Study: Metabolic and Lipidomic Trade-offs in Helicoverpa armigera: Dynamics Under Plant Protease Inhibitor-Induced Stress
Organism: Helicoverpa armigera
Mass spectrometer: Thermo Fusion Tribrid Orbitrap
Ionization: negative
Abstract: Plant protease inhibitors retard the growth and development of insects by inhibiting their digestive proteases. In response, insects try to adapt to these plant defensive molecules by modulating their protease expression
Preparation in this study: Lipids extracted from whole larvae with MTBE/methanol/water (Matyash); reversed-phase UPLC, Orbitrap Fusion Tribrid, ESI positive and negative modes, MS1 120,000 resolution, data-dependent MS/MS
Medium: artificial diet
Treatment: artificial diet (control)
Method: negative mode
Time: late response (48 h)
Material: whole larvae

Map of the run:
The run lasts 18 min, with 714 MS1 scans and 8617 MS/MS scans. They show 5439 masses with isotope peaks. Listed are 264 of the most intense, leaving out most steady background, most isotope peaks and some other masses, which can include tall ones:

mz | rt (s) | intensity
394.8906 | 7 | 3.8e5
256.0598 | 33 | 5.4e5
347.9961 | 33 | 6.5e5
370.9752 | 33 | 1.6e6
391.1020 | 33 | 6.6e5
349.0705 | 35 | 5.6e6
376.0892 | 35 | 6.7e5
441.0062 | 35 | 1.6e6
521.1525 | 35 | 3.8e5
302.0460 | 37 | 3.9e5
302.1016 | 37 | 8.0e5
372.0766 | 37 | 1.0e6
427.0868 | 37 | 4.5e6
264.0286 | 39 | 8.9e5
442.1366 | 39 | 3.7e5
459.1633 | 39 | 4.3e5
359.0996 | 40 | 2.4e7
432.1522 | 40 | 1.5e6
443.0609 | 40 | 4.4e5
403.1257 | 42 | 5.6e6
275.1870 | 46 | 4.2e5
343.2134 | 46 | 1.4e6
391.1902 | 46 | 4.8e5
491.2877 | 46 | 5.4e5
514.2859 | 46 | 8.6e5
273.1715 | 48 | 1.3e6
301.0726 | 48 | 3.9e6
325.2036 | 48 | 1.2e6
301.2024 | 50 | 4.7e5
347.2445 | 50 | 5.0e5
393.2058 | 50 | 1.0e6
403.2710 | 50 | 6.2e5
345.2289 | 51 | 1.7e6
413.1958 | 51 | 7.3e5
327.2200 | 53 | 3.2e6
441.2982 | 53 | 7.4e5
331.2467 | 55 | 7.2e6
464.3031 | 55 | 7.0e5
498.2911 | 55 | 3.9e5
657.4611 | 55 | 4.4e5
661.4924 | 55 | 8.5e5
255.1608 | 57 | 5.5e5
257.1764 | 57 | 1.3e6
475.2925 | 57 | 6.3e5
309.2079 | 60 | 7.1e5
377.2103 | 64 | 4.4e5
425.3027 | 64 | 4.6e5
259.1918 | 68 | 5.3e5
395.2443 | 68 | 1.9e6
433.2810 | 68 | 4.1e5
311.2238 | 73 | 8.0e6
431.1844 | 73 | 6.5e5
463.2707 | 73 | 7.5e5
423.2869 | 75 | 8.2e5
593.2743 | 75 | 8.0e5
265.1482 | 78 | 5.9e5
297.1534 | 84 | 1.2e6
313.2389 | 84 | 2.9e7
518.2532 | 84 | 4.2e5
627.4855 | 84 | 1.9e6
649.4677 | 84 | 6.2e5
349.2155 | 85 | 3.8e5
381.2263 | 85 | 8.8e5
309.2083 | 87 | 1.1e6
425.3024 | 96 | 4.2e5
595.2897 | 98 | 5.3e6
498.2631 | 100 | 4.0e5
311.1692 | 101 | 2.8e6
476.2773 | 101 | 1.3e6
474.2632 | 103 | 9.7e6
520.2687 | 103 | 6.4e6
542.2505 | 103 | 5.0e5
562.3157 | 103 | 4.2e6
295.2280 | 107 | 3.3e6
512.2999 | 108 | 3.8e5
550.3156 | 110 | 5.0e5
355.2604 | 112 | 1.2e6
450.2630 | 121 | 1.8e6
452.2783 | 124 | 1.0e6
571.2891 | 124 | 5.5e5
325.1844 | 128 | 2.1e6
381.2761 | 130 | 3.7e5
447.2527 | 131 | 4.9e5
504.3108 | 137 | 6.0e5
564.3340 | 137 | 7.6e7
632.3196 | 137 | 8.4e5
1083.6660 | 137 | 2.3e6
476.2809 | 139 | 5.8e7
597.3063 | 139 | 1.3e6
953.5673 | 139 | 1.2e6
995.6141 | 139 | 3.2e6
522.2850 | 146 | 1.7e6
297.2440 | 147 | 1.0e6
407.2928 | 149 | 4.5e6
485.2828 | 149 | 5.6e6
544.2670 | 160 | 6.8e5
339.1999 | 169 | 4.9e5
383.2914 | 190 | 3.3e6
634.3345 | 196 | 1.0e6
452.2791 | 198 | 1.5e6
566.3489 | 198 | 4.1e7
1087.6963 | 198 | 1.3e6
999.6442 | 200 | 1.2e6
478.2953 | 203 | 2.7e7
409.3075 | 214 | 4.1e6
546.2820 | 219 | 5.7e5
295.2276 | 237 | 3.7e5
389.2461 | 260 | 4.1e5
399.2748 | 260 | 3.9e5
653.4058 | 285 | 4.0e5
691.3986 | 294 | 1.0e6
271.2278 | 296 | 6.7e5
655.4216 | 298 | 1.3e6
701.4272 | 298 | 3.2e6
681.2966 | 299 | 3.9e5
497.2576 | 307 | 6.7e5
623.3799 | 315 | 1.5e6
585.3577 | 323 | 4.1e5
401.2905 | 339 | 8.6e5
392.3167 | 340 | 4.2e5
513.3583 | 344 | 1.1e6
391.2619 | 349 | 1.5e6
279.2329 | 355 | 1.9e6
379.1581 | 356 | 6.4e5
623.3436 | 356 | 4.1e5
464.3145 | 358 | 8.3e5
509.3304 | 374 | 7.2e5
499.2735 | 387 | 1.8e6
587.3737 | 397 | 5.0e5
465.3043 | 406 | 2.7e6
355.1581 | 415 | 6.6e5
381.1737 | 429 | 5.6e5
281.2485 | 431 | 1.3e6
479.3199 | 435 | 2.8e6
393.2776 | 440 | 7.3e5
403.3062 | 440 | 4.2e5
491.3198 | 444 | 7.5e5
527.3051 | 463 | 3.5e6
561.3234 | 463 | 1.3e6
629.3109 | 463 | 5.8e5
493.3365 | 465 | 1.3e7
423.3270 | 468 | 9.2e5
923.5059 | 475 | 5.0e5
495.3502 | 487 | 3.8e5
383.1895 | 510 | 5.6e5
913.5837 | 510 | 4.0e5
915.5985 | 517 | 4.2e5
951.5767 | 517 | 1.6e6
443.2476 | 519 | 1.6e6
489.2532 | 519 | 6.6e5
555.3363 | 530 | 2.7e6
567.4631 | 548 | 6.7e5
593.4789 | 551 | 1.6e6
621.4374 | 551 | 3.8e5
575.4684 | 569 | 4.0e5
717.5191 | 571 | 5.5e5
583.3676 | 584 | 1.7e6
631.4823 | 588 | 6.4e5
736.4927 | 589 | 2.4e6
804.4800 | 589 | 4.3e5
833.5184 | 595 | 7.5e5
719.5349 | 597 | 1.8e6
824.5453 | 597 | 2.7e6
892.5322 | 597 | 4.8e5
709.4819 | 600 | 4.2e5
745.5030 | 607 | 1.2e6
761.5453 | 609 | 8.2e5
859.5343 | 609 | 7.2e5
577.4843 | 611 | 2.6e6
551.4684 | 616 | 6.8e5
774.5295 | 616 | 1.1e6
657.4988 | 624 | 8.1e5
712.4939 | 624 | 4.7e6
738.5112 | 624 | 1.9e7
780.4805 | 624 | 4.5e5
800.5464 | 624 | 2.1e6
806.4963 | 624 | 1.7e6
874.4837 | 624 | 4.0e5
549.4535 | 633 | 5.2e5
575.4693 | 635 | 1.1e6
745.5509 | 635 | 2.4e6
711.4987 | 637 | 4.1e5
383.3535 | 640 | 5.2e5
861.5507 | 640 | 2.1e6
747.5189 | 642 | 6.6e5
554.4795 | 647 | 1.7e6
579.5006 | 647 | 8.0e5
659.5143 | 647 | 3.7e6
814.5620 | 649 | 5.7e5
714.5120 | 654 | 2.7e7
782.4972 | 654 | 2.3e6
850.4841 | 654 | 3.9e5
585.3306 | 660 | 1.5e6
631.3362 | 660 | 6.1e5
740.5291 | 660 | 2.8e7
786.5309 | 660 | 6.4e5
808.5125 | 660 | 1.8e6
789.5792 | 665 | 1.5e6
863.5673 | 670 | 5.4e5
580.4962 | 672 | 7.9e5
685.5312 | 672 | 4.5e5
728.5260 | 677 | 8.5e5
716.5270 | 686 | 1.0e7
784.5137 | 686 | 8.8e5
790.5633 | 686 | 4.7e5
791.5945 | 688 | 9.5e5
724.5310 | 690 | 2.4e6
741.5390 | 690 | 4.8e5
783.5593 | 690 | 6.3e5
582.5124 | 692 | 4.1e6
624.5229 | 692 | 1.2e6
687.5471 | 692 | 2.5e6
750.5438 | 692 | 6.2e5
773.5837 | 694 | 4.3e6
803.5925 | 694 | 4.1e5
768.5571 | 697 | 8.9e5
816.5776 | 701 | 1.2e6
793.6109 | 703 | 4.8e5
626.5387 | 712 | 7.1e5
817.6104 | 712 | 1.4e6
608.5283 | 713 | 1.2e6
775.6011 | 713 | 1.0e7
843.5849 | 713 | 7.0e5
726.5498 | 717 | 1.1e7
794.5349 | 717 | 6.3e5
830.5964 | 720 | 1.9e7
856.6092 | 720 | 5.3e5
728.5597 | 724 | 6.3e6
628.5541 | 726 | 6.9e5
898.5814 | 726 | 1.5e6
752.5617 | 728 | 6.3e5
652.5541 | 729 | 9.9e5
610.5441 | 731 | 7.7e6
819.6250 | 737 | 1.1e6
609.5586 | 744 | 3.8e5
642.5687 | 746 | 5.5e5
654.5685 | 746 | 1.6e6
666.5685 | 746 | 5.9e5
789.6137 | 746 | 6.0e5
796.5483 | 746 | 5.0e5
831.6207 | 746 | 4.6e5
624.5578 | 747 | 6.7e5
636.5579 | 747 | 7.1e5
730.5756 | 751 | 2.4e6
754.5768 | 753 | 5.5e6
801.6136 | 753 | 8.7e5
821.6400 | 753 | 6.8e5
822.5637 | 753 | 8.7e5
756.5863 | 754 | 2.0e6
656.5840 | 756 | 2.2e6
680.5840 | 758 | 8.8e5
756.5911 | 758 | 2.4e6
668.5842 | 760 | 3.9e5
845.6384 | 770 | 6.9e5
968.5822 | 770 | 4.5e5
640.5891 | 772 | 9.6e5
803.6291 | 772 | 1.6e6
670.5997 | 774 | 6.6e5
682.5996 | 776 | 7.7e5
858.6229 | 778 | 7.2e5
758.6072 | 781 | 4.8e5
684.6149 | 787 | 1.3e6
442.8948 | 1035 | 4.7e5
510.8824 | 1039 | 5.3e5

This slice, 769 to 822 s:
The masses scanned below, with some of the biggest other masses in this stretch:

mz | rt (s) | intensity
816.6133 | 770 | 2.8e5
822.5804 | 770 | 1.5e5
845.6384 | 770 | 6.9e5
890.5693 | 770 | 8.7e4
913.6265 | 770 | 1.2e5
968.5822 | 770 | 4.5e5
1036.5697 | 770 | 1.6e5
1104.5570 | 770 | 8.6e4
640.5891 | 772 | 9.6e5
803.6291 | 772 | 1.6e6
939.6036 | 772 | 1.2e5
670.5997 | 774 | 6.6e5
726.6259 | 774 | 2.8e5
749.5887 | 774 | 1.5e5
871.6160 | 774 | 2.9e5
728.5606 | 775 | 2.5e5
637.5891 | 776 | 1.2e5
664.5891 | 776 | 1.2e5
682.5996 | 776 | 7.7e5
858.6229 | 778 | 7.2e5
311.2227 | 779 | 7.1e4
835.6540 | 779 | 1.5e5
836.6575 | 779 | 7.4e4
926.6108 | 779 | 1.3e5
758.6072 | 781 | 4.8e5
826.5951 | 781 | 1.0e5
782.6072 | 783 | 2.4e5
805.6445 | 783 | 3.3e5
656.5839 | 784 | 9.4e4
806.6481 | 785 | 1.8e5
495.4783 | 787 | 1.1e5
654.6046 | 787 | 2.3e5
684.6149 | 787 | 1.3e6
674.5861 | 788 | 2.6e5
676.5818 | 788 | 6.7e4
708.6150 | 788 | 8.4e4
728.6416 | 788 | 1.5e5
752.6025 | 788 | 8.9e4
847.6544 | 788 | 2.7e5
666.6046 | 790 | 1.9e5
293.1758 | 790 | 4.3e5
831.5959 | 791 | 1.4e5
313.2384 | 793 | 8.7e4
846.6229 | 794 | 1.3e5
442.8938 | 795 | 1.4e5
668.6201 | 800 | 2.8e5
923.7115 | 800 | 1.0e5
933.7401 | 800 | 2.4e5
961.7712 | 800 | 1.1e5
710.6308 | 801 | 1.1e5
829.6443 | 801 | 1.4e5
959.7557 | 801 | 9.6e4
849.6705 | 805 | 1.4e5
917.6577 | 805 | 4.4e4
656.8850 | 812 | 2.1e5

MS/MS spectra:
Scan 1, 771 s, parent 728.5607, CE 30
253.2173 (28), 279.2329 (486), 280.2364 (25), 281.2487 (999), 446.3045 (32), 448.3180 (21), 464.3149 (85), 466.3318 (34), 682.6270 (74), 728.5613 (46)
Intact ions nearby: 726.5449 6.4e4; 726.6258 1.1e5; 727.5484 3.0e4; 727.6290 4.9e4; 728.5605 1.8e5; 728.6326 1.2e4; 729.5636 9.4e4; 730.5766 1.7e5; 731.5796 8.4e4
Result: C41H79NO7P-; most likely C41H80NO7P as [M-H]-. No structure assigned. Confidence 1.00. Likely class: Glycerophospholipids.
Annotated peaks:
- 279.2329 = C18H31O2-
- 281.2487 = C18H33O2-
- 464.3149 = C23H47NO6P-
- 728.5613 = C41H79NO7P- precursor

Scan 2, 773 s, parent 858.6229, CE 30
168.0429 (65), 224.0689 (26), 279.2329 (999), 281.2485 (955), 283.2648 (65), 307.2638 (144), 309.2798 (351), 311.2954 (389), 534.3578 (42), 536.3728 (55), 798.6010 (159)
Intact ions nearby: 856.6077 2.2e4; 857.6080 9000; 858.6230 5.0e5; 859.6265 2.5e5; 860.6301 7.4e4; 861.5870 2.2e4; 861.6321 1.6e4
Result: Fragments are those of a phosphatidylcholine. Mass fits PC 38:2, C46H88NO8P, as [M+HCOO]-. Sum composition; the individual chains are not resolved.
Annotated peaks:
- 168.0429 = C4H11NO4P-
- 279.2329 = C18H31O2-
- 281.2485 = C18H33O2-
- 283.2648 = C18H35O2-
- 307.2638 = C20H35O2-
- 309.2798 = C20H37O2-
- 311.2954 = C20H39O2-
- 534.3578 = C27H53NO7P-
- 536.3728 = C27H55NO7P-
- 798.6010 = C45H85NO8P-

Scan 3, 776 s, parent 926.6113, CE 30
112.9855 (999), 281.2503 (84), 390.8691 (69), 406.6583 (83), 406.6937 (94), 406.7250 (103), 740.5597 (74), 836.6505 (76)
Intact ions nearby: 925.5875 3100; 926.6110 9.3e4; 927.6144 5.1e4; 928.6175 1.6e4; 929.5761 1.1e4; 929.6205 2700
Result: Comes out with scan 2, and together they fit one molecule, C46H88NO8P, as [M+HCOO]- there and [M+HCOO+HCOONa]- here. The ion is then C48H90NNaO12P-.
Annotated peaks:
- 112.9855 = C2H2NaO4-
- 281.2503 = C18H33O2-

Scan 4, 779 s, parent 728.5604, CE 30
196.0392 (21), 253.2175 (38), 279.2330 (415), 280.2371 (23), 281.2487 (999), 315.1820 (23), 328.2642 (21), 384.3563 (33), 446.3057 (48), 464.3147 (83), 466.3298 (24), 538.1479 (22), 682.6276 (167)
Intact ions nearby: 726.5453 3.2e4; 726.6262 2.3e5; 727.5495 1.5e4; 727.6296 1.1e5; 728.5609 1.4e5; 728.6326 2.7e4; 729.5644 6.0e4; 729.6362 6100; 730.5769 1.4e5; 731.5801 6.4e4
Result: C41H79NO7P-; most likely C41H80NO7P as [M-H]-. No structure assigned. Confidence 0.98. Likely class: Glycerophospholipids.
Annotated peaks:
- 279.2330 = C18H31O2-
- 281.2487 = C18H33O2-
- 446.3057 = C23H45NO5P-
- 464.3147 = C23H47NO6P-

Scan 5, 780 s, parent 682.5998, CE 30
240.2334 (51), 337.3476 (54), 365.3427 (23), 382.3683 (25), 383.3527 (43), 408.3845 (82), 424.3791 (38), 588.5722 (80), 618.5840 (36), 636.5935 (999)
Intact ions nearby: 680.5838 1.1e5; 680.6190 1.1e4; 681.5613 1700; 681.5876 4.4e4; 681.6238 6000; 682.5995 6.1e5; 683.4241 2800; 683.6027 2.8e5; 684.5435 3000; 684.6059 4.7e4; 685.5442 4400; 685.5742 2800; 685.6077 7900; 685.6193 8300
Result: Ion formula C41H80NO6-; adduct and structure open. Confidence 1.00.
Annotated peaks:
- 240.2334 = C15H30NO-
- 337.3476 = C23H45O-
- 383.3527 = C24H47O3-
- 408.3845 = C26H50NO2-
- 588.5722 = C39H74NO2-
- 636.5935 = C40H78NO4-

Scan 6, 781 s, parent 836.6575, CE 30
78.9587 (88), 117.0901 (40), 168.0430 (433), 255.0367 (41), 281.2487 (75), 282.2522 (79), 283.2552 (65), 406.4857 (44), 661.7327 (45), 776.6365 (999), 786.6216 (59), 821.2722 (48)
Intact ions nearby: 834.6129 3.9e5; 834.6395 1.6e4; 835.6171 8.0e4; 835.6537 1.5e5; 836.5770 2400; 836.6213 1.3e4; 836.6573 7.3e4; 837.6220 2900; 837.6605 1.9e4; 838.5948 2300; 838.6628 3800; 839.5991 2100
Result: Tentatively the lipid SM 39:0;O3 (C44H91N2O7P, [M+HCOO]-). What was isolated is the M+1 isotope of that ion. Confidence 0.77.

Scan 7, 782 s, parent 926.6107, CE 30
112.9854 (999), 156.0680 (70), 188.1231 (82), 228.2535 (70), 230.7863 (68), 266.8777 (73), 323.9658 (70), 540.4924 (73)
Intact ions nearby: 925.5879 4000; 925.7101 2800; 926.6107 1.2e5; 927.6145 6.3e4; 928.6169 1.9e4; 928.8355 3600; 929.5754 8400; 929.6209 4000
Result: Comes out with scan 2, and the two masses fit one molecule, C46H88NO8P, as [M+HCOO]- there and [M+HCOO+HCOONa]- here. The ion is then C48H90NNaO12P-.
Annotated peaks:
- 112.9854 = C2H2NaO4-

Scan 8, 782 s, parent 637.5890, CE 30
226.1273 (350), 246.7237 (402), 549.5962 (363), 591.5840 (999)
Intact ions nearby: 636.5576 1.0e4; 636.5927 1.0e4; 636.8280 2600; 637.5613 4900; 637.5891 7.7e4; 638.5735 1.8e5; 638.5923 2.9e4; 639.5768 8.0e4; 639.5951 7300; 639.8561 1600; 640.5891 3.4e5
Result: Ion formula C39H77N2O4-; adduct and structure open. Confidence 0.90.
Annotated peaks:
- 549.5962 = C38H77O-
- 591.5840 = C38H75N2O2-

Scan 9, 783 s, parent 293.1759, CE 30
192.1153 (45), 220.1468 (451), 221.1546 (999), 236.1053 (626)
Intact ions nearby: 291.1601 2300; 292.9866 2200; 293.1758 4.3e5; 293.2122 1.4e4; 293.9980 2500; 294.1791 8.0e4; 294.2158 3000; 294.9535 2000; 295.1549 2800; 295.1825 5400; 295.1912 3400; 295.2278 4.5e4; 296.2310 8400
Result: Level 4: C17H25O4-.
Annotated peaks:
- 220.1468 = C14H20O2-•
- 221.1546 = C14H21O2-
- 236.1053 = C13H16O4-•

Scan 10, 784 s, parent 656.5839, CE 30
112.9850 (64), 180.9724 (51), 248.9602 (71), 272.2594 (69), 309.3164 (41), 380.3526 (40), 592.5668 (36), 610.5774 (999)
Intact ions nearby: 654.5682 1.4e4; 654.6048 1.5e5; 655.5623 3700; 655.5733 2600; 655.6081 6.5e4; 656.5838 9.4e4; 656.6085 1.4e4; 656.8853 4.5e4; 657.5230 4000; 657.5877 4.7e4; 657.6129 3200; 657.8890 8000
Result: Ion formula C39H78NO6-; adduct and structure open. Confidence 1.00. Likely class: Sphingolipids.
Annotated peaks:
- 272.2594 = C16H34NO2-
- 309.3164 = C21H41O-
- 610.5774 = C38H76NO4-

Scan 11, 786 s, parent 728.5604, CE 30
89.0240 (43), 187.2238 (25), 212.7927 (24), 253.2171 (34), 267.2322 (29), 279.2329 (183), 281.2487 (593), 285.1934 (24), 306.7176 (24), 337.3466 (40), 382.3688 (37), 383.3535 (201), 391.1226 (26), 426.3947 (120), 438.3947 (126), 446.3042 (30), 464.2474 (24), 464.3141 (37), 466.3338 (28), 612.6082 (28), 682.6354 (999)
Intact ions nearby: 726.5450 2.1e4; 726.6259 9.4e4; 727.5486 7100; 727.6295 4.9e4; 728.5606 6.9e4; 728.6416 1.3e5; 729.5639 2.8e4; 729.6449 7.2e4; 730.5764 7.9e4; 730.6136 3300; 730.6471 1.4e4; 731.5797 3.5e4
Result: Ion formula C41H79NO7P-; adduct and structure open. Confidence 0.94. Likely class: Glycerophospholipids. The spectrum may be mixed.
Annotated peaks:
- 89.0240 = C3H5O3-
- 279.2329 = C18H31O2-
- 281.2487 = C18H33O2-
- 383.3535 = C24H47O3-
- 426.3947 = C26H52NO3-
- 438.3947 = C27H52NO3-

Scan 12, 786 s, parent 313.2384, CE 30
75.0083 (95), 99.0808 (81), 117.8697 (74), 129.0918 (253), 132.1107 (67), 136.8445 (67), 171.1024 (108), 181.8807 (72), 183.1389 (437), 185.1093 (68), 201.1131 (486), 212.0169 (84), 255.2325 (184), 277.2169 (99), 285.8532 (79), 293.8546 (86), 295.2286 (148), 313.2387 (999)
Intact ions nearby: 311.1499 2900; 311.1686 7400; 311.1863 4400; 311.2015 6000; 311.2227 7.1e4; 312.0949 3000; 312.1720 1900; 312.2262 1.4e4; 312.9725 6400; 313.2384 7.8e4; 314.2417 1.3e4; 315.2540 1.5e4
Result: Likely the lipid FA 18:1;O2 (C18H34O4, [M-H]-). Confidence 0.76.
Annotated peaks:
- 75.0083 = C2H3O3-
- 99.0808 = C6H11O-
- 129.0918 = C7H13O2-
- 171.1024 = C9H15O3-
- 183.1389 = C11H19O2-
- 201.1131 = C10H17O4-
- 255.2325 = C16H31O2-
- 277.2169 = C18H29O2-
- 295.2286 = C18H31O3-
- 313.2387 = C18H33O4- precursor

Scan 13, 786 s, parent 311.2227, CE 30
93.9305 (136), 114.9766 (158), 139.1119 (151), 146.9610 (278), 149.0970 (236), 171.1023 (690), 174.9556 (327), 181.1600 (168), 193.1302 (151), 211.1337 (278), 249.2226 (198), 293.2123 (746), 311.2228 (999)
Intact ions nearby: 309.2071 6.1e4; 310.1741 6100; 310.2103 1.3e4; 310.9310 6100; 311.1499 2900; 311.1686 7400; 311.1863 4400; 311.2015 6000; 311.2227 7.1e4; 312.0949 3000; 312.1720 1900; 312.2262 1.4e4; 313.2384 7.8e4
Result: Best ion formula, uncertain: C18H31O4-. Confidence 0.67.
Annotated peaks:
- 139.1119 = C9H15O-
- 149.0970 = C10H13O-
- 171.1023 = C9H15O3-
- 181.1600 = C12H21O-
- 211.1337 = C12H19O3-
- 249.2226 = C17H29O-
- 293.2123 = C18H29O3-
- 311.2228 = C18H31O4- precursor

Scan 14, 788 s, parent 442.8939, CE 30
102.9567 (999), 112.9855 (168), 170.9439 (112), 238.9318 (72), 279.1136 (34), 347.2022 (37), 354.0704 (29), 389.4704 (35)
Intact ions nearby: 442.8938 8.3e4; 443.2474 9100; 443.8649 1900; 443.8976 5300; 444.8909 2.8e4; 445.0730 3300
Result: Reads as inorganic or metal-containing ion. Confidence 0.80.

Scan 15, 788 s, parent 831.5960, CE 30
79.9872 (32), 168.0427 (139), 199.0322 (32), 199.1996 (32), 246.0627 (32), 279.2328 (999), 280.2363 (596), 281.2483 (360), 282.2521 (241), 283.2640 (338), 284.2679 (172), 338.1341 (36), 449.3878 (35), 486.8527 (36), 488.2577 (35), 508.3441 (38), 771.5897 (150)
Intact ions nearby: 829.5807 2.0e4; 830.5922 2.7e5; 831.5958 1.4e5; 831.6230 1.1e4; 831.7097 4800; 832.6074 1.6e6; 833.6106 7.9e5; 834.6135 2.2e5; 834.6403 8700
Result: Likely the lipid PC 36:2 (C44H84NO8P, [M+HCOO]-). What was isolated is the M+1 isotope of that ion. Confidence 0.90.

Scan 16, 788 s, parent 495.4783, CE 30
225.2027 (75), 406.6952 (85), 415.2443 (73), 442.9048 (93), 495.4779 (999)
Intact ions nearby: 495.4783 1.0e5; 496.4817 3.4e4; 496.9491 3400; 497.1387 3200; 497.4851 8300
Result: Best ion formula, uncertain: C32H63O3-. This scan alone may not settle the call.

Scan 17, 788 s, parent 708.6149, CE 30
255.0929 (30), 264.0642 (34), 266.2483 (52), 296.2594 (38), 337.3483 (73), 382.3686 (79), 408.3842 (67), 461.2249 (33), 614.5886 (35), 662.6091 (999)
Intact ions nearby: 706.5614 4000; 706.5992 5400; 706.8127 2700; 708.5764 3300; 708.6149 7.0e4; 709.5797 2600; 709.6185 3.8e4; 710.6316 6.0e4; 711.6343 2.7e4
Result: Ion formula C43H82NO6-; adduct and structure open. Confidence 0.99. Likely class: Sphingolipids.
Annotated peaks:
- 266.2483 = C17H32NO-
- 337.3483 = C23H45O-
- 382.3686 = C24H48NO2-
- 408.3842 = C26H50NO2-
- 662.6091 = C42H80NO4-

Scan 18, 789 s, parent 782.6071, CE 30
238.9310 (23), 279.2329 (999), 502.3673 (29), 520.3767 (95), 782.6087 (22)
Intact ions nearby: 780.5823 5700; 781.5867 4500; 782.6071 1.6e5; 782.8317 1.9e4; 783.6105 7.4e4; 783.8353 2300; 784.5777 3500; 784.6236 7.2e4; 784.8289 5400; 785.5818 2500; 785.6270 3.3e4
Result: C45H85NO7P-; most likely C45H86NO7P as [M-H]-. No structure assigned. Confidence 0.99. Likely class: Glycerophospholipids.
Annotated peaks:
- 279.2329 = C18H31O2-
- 520.3767 = C27H55NO6P-
- 782.6087 = C45H85NO7P- precursor

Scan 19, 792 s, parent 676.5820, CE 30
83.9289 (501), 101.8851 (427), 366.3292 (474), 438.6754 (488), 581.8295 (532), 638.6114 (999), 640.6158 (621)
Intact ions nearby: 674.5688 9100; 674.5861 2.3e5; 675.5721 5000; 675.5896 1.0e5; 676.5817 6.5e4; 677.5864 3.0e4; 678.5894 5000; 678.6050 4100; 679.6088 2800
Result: Reads as inorganic or metal-containing ion. Confidence 0.65.

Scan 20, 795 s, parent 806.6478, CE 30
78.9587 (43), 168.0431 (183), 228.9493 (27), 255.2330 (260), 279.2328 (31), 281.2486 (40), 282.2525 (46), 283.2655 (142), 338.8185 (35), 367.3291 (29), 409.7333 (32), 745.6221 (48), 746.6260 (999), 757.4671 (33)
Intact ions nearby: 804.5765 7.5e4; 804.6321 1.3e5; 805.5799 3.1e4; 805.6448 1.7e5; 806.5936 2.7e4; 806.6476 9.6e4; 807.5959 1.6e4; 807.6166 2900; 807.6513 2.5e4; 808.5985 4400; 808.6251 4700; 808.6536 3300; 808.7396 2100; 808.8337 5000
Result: Likely the lipid SM 38:0;O2 (C43H89N2O6P, [M+HCOO]-). What was isolated is the M+1 isotope of that ion. Confidence 0.86.

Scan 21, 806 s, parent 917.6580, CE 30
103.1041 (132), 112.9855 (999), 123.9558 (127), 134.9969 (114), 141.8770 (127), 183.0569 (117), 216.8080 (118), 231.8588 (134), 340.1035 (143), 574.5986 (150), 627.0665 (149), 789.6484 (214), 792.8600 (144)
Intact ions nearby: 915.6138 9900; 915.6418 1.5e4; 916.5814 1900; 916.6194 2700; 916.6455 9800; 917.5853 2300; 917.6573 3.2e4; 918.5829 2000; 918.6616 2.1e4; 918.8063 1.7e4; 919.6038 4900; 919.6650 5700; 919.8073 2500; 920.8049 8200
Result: Best ion formula, uncertain: C47H95N2NaO11P-. This ion alone may not settle the call. Confidence 0.69.
Annotated peaks:
- 112.9855 = C2H2NaO4-
- 134.9969 = C2H4N2O3P-

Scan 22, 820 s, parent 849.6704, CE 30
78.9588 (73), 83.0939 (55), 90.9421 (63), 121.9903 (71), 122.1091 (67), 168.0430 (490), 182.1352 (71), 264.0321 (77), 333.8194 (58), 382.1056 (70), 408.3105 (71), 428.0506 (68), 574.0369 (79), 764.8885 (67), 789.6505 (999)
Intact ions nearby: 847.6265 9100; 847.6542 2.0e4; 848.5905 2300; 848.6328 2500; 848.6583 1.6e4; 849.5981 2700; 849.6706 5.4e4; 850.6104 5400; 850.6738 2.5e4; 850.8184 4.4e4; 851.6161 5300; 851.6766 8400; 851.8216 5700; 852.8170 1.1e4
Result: [M+HCOO]- of SM 40:0;O3, C45H93N2O7P. Confidence 0.94.
Annotated peaks:
- 78.9588 = O3P-
- 168.0430 = C4H11NO4P-
- 408.3105 = C24H42NO4-
- 789.6505 = C44H90N2O7P-

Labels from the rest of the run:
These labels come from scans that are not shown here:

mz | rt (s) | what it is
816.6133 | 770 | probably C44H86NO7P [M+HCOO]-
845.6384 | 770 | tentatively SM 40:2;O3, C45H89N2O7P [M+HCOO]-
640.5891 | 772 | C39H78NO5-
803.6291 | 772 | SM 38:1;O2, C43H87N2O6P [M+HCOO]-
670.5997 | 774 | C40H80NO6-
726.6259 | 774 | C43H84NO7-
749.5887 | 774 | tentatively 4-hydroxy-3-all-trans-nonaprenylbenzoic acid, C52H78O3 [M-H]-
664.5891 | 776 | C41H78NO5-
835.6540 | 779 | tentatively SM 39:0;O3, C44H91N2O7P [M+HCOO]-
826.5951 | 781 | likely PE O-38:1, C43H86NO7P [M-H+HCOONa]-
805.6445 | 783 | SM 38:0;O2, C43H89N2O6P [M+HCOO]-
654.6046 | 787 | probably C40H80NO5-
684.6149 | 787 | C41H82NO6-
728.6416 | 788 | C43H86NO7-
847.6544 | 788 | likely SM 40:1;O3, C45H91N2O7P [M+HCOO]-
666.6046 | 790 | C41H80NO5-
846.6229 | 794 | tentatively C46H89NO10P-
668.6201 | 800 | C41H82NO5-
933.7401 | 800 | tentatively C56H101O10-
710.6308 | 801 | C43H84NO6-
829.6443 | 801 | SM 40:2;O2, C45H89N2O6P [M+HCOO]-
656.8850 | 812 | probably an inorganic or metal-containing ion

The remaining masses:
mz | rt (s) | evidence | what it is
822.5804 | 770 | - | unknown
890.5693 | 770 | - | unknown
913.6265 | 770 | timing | probably [M+HCOO+HCOONa]- of the molecule that gives 845.6384 (tentatively SM 40:2;O3)
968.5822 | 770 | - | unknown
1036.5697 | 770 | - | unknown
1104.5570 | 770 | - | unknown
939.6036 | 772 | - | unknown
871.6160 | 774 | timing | probably [M+HCOO+HCOONa]- of the molecule that gives 803.6291 (SM 38:1;O2)
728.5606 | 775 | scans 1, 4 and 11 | probably C41H80NO7P [M-H]-
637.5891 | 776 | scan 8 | C39H77N2O4-
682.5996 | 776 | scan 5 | C41H80NO6-
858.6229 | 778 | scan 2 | PC 38:2, C46H88NO8P [M+HCOO]-
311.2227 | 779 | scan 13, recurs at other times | tentatively C18H31O4- (perhaps background, or a peak's tail)
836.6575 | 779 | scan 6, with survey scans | probably an isotope peak of 835.6540
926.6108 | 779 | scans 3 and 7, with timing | probably [M+HCOO+HCOONa]- of the molecule that gives 858.6229 (PC 38:2)
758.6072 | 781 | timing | probably [M-H]- of the molecule that gives 826.5951 (likely PE O-38:1)
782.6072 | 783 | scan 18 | probably C45H86NO7P [M-H]-
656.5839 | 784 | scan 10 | C39H78NO6-
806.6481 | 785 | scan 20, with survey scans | probably an isotope peak of 805.6445
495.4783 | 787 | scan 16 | tentatively C32H63O3-
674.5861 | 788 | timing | probably [M+Cl]- of the molecule that gives 684.6149 (C40H81NO4)
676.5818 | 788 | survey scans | probably an isotope peak of 674.5861
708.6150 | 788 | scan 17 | C43H82NO6-
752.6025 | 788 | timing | probably [M+HCOO+HCOONa]- of the molecule that gives 684.6149 (C40H81NO4)
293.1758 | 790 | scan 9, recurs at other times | C17H25O4- (perhaps background, or a peak's tail)
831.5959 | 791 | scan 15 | perhaps an isotope peak of C45H85NO10P-
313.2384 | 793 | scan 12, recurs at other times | likely FA 18:1;O2, C18H34O4 [M-H]- (perhaps background, or a peak's tail)
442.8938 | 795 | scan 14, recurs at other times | probably an inorganic or metal-containing ion (perhaps background, or a peak's tail)
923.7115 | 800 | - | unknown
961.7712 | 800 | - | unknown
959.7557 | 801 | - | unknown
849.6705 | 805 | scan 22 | SM 40:0;O3, C45H93N2O7P [M+HCOO]-
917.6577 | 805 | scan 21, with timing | probably [M+HCOO+HCOONa]- of the molecule that gives 849.6705 (SM 40:0;O3)

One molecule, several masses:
- At 770 s, 2 masses probably come from one molecule, tentatively SM 40:2;O3 (C45H89N2O7P): 845.6384 [M+HCOO]- and 913.6265 [M+HCOO+HCOONa]-.
- At 772 s, 2 masses probably come from one molecule, SM 38:1;O2 (C43H87N2O6P): 803.6291 [M+HCOO]- and 871.6160 [M+HCOO+HCOONa]-.
- At 778 s, 2 masses probably come from one molecule, PC 38:2 (C46H88NO8P): 858.6229 [M+HCOO]- and 926.6108 [M+HCOO+HCOONa]-.
- At 781 s, 2 masses probably come from one molecule, likely PE O-38:1 (C43H86NO7P): 826.5951 [M-H+HCOONa]- and 758.6072 [M-H]-.
- At 787 s, 3 masses probably come from one molecule, C40H81NO4: 684.6149 [M+HCOO]-, 674.5861 [M+Cl]- and 752.6025 [M+HCOO+HCOONa]-.
- At 805 s, 2 masses probably come from one molecule, SM 40:0;O3 (C45H93N2O7P): 849.6705 [M+HCOO]- and 917.6577 [M+HCOO+HCOONa]-.